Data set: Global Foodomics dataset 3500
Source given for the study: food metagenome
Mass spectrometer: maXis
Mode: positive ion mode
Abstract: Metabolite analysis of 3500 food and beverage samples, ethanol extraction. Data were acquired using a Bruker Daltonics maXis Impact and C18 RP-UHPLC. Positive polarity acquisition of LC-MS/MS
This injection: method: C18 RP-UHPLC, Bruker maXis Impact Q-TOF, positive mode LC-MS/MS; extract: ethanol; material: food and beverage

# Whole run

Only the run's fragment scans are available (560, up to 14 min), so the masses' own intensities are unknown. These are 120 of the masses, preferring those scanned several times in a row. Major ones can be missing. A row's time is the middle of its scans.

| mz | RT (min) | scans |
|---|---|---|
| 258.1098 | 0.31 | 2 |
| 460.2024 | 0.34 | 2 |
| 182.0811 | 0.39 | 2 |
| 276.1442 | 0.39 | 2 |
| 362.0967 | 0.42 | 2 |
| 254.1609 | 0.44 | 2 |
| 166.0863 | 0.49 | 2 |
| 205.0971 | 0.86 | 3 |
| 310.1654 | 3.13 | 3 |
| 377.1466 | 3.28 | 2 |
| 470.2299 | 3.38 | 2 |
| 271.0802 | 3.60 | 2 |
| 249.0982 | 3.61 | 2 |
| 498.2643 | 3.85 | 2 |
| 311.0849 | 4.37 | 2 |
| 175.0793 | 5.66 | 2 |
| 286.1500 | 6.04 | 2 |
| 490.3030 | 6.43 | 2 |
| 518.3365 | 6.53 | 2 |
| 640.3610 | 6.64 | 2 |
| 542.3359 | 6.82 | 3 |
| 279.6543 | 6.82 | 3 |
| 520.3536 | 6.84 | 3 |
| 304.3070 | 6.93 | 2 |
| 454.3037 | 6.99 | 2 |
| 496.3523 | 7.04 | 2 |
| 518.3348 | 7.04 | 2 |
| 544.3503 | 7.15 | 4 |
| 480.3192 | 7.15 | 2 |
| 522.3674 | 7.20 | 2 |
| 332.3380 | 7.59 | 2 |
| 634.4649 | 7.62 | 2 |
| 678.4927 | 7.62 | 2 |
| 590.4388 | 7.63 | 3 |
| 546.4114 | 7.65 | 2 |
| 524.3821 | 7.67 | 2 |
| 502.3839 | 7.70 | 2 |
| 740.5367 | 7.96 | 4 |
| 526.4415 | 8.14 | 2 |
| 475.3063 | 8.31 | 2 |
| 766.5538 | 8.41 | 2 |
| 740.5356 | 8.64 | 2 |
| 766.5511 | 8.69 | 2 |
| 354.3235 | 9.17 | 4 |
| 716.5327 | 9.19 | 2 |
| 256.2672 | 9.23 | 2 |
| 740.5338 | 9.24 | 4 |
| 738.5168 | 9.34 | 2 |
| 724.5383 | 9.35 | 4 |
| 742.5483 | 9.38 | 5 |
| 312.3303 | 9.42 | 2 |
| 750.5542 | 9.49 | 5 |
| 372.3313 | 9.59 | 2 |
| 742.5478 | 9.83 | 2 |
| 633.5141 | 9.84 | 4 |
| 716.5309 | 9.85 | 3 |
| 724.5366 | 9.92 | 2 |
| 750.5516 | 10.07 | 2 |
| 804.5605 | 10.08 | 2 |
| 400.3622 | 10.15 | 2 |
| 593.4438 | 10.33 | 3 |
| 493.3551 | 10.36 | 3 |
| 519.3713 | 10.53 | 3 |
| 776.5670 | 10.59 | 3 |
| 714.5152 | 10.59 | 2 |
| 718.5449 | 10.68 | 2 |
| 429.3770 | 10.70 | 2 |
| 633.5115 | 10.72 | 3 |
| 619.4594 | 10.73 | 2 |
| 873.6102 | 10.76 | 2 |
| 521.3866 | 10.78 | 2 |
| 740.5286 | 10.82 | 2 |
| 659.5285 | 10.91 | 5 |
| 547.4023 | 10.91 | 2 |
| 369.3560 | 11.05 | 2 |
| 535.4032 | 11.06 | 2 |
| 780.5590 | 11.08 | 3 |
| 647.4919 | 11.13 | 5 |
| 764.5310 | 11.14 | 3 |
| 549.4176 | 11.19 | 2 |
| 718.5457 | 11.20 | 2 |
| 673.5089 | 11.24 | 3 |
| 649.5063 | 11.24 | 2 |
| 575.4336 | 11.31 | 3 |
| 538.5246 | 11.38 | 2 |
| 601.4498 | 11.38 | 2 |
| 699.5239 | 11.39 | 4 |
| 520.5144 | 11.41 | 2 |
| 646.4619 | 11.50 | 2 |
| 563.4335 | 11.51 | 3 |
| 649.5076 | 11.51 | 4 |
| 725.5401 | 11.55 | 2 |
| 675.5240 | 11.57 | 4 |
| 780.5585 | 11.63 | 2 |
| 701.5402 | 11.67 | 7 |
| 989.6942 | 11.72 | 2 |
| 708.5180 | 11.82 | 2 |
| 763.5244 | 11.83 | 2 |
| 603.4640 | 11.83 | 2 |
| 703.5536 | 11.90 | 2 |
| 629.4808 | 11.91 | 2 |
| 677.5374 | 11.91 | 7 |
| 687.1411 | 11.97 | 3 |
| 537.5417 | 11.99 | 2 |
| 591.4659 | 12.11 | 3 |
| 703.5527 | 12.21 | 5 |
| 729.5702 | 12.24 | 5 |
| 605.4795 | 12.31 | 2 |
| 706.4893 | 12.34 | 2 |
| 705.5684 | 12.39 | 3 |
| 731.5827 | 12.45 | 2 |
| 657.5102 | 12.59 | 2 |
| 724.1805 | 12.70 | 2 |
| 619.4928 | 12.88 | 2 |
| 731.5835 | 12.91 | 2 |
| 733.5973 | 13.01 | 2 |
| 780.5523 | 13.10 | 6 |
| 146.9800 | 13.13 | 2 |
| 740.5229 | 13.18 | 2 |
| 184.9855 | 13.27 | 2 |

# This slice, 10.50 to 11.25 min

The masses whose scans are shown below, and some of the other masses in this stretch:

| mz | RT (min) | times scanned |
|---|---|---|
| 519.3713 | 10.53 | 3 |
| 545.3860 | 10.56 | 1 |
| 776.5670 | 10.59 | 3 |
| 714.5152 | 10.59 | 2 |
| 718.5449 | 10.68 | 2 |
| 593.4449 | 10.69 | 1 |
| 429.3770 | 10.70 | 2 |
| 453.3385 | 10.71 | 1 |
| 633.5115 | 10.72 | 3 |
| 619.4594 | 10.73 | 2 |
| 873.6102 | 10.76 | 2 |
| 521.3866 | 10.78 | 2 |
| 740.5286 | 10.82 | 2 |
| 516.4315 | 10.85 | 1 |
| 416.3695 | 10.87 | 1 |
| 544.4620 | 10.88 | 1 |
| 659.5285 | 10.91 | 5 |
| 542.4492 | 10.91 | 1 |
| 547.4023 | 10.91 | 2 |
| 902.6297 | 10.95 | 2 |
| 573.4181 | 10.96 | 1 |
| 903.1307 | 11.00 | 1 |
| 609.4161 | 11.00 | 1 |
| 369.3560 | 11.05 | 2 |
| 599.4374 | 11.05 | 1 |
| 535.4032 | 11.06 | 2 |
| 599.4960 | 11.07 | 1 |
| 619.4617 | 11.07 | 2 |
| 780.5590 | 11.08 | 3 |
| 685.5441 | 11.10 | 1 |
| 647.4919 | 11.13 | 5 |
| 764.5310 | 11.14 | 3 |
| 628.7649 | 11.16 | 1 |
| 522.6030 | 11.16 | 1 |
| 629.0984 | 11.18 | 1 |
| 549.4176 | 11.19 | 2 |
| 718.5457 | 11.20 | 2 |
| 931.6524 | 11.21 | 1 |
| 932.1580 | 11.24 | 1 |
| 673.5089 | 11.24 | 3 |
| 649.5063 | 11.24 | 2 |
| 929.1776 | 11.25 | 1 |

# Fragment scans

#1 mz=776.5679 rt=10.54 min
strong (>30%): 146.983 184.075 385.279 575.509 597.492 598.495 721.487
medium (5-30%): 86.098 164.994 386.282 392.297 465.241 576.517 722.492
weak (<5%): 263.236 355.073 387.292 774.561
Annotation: Tentative composition C45H79NO7P+.
Peak formulas, by exact mass:
465.241 C25H38O6P+
392.297 C27H38NO+
387.292 C25H39O3+
263.236 C18H31O+
184.075 C12H10NO+
164.994 C4H6O5P+
86.098 C5H12N+

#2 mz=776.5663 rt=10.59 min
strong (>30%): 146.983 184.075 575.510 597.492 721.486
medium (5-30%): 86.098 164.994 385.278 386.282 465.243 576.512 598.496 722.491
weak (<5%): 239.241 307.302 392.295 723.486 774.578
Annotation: Tentative composition C45H79NO7P+.
Peak formulas, by exact mass:
465.243 C25H38O6P+
184.075 C12H10NO+
164.994 C4H6O5P+
146.983 C4H4O4P+
86.098 C5H12N+

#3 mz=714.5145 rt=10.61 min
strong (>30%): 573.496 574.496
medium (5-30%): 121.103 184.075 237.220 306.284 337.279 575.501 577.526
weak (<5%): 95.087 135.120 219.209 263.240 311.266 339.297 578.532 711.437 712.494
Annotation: The ion is C39H73NO8P+.

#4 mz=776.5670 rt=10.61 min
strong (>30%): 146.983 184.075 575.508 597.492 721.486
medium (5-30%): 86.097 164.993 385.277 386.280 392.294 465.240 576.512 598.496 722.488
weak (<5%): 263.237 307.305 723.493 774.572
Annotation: Tentative composition C45H79NO7P+.
Peak formulas, by exact mass:
465.240 C25H38O6P+
184.075 C12H10NO+
146.983 C4H4O4P+
86.097 C5H12N+

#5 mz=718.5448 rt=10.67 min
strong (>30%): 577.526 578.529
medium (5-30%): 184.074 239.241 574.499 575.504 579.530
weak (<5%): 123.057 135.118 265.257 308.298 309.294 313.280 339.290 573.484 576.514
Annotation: The ion is C39H77NO8P+.

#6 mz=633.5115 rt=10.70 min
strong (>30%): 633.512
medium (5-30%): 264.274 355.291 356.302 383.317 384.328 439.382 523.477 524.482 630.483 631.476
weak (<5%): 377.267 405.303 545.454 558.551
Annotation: Tentative composition C37H70NaO6+. This scan alone may not settle the call.

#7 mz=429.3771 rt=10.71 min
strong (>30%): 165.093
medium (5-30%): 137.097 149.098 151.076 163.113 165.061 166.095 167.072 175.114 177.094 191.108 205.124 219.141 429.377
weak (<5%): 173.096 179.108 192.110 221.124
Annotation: Tentative composition C29H49O2+.
Peak formulas, by exact mass:
429.377 C29H49O2+ (precursor)
205.124 C13H17O2+
191.108 C12H15O2+
179.108 C11H15O2+
173.096 C12H13O+
165.093 C10H13O2+
163.113 C11H15O+
151.076 C9H11O2+
137.097 C9H13O+

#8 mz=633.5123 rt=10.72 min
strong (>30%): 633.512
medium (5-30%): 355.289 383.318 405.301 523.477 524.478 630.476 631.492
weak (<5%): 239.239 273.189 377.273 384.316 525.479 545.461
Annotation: C37H70NaO6+; most likely C37H70O6 as [M+Na]+. No structure assigned.

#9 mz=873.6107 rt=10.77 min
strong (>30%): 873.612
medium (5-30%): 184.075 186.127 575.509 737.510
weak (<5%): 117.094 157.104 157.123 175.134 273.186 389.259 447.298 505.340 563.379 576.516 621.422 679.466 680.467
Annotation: A weak lead: PC 42:9, C50H82NO8P, [M+NH4]+.
Peak formulas, by exact mass:
873.612 C50H86N2O8P+ (precursor)
563.379 C28H56N2O7P+
273.186 C18H25O2+
186.127 C13H16N+
184.075 C12H10NO+
175.134 C9H19O3+
157.123 C9H17O2+

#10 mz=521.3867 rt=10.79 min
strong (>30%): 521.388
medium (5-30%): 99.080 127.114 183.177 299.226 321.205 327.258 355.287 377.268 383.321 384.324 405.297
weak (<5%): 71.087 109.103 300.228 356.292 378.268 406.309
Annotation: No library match. No confident formula. Low-mass fragments fit 109.103 C8H13+, 71.087 C5H11+.

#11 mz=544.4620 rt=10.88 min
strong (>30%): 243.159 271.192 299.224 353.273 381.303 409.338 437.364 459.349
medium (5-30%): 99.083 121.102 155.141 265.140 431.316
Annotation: Tentative composition C31H62NO6+. This scan alone may not settle the call. Much of the strong signal is not assigned to this ion.

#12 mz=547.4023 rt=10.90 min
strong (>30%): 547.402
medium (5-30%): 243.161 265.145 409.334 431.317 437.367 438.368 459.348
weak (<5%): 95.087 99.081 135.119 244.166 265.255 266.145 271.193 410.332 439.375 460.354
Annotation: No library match. No confident formula. Low-mass fragments fit 99.081 C6H11O+.

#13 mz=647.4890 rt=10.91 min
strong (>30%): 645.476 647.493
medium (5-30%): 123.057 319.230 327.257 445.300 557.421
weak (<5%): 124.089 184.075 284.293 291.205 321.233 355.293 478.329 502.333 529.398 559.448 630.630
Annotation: Tentative composition C37H68NaO7+. This scan alone may not settle the call.

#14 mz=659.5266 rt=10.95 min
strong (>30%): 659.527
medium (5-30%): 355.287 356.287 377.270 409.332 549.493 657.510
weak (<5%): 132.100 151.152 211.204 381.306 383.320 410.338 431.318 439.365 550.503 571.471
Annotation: Tentative composition C39H72NaO6+.

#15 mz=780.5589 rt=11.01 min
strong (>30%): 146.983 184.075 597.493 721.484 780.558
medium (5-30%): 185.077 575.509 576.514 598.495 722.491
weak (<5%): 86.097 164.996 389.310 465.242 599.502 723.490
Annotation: A weak lead: PC 36:5, C44H78NO8P, [M+H]+.
Peak formulas, by exact mass:
780.558 C44H79NO8P+ (precursor)
721.484 C41H70O8P+
146.983 C4H4O4P+

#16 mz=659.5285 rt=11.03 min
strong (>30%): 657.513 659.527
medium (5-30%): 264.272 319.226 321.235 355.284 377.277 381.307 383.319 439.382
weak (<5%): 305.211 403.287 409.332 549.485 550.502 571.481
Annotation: Tentative composition C39H72NaO6+. This scan alone may not settle the call.

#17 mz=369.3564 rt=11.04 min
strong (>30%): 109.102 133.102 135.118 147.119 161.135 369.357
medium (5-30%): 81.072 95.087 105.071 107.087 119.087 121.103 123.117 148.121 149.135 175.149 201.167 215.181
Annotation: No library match. No confident formula. Low-mass fragments fit 135.118 C10H15+, 133.102 C10H13+, 123.117 C9H15+, 121.103 C9H13+, 119.087 C9H11+, 109.102 C8H13+, 107.087 C8H11+, 105.071 C8H9+, 95.087 C7H11+.

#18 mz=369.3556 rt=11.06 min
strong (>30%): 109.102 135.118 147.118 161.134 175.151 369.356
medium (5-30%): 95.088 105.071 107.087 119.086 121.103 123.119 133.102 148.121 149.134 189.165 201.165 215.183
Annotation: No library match. No confident formula. Low-mass fragments fit 147.118 C11H15+, 135.118 C10H15+, 133.102 C10H13+, 119.086 C9H11+, 109.102 C8H13+, 105.071 C8H9+.

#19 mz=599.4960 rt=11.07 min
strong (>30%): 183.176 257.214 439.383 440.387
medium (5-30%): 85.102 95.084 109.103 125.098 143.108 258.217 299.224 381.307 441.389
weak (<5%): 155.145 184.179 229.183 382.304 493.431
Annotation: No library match. No confident formula. Low-mass fragments fit 143.108 C8H15O2+, 109.103 C8H13+, 85.102 C6H13+.

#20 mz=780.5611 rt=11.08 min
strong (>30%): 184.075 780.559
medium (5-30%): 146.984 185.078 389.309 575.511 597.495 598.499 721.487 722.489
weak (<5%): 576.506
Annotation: Probably PC 36:5, C44H78NO8P, as [M+H]+. This scan alone may not settle the call.
Peak formulas, by exact mass:
721.487 C41H70O8P+
146.984 C4H4O4P+

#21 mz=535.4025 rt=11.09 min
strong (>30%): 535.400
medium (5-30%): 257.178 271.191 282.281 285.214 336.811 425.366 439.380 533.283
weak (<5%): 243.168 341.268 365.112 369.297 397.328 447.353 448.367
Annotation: Tentative composition C33H56KN2O+. Another ion of the same compound would help confirm this.

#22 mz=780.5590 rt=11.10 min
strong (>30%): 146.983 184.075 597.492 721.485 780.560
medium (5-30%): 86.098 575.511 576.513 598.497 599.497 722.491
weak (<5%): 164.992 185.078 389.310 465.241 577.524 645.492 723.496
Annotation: A weak lead: PC 36:5, C44H78NO8P, [M+H]+.
Peak formulas, by exact mass:
780.560 C44H79NO8P+ (precursor)
721.485 C41H70O8P+
184.075 C12H10NO+
86.098 C5H12N+

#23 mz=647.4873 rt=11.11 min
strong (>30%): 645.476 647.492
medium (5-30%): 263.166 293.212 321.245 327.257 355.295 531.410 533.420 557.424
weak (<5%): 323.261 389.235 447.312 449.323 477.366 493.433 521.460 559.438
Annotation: Tentative composition C37H68NaO7+. This scan alone may not settle the call.

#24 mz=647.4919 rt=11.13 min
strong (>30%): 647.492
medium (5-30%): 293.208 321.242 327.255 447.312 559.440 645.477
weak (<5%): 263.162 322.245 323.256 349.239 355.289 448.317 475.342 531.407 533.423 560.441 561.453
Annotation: Tentative composition C37H68NaO7+. This scan alone may not settle the call.
Peak formulas, by exact mass:
647.492 C37H68NaO7+ (precursor)
559.440 C35H59O5+
533.423 C33H57O5+
531.407 C31H56NaO5+
475.342 C27H48NaO5+
447.312 C25H44NaO5+
349.239 C21H33O4+
327.255 C19H35O4+
323.256 C18H36NaO3+
293.208 C16H30NaO3+
263.162 C14H24NaO3+

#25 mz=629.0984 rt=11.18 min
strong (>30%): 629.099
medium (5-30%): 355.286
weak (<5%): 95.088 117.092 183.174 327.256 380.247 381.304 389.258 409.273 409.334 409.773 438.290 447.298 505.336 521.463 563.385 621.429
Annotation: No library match. No confident formula. Low-mass fragments fit 117.092 C6H13O2+.

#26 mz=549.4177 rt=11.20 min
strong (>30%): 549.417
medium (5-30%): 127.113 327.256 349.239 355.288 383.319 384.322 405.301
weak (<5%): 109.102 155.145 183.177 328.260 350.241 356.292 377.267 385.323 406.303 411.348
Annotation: C31H58NaO6+; most likely C31H58O6 as [M+Na]+. No structure assigned. This scan alone may not settle the call.
Peak formulas, by exact mass:
549.417 C31H58NaO6+ (precursor)
405.301 C23H42NaO4+
383.319 C23H43O4+
377.267 C21H38NaO4+
327.256 C19H35O4+
127.113 C8H15O+
109.102 C8H13+

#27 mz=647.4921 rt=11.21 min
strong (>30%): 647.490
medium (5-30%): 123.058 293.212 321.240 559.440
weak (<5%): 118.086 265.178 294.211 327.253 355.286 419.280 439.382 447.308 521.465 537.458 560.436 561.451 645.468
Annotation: Tentative composition C37H68NaO7+. This scan alone may not settle the call.
Peak formulas, by exact mass:
647.490 C37H68NaO7+ (precursor)
559.440 C35H59O5+
447.308 C25H44NaO5+
439.382 C27H51O4+
419.280 C23H40NaO5+
355.286 C21H39O4+
293.212 C18H29O3+

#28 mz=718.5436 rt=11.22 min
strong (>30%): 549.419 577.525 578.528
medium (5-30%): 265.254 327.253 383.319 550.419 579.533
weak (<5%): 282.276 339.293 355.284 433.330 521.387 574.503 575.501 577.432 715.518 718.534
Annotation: Tentative composition C39H77NO8P+.
Peak formulas, by exact mass:
578.528 C33H73NO4P+
327.253 C19H35O4+
265.254 C18H33O+

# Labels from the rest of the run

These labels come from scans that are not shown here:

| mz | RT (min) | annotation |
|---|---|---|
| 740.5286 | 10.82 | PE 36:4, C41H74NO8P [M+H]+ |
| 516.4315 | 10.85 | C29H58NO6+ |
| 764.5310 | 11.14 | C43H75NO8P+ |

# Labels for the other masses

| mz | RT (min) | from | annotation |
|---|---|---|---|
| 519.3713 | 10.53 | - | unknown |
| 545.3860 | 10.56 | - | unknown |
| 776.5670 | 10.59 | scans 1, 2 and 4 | tentatively C45H79NO7P+ |
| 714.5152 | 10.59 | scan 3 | probably C39H73NO8P+ |
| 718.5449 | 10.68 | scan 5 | probably C39H77NO8P+ |
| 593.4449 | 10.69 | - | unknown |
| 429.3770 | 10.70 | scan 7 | tentatively C29H49O2+ |
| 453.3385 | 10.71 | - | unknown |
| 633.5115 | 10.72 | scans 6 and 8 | probably C37H70O6 [M+Na]+ |
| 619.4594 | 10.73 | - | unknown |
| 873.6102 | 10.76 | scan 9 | tentatively PC 42:9, C50H82NO8P [M+NH4]+ |
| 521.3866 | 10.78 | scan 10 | unknown |
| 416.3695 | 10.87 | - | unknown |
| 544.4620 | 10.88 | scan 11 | tentatively C31H62NO6+ (the spectrum may be mixed) |
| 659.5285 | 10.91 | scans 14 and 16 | tentatively C39H72NaO6+ |
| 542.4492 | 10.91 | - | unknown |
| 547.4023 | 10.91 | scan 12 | unknown |
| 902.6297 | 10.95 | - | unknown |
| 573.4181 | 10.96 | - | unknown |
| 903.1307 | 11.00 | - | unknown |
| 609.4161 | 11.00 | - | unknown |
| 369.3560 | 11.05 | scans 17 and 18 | unknown |
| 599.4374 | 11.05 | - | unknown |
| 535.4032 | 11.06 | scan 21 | tentatively C33H56KN2O+ |
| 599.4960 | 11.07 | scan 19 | unknown |
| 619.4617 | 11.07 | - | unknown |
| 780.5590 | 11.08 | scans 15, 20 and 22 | likely PC 36:5, C44H78NO8P [M+H]+ |
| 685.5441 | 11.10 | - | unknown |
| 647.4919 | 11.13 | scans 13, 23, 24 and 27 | tentatively C37H68NaO7+ |
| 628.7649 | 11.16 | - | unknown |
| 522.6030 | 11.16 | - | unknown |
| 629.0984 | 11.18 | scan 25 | unknown |
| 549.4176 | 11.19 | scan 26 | probably C31H58O6 [M+Na]+ |
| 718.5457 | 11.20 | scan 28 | tentatively C39H77NO8P+ |
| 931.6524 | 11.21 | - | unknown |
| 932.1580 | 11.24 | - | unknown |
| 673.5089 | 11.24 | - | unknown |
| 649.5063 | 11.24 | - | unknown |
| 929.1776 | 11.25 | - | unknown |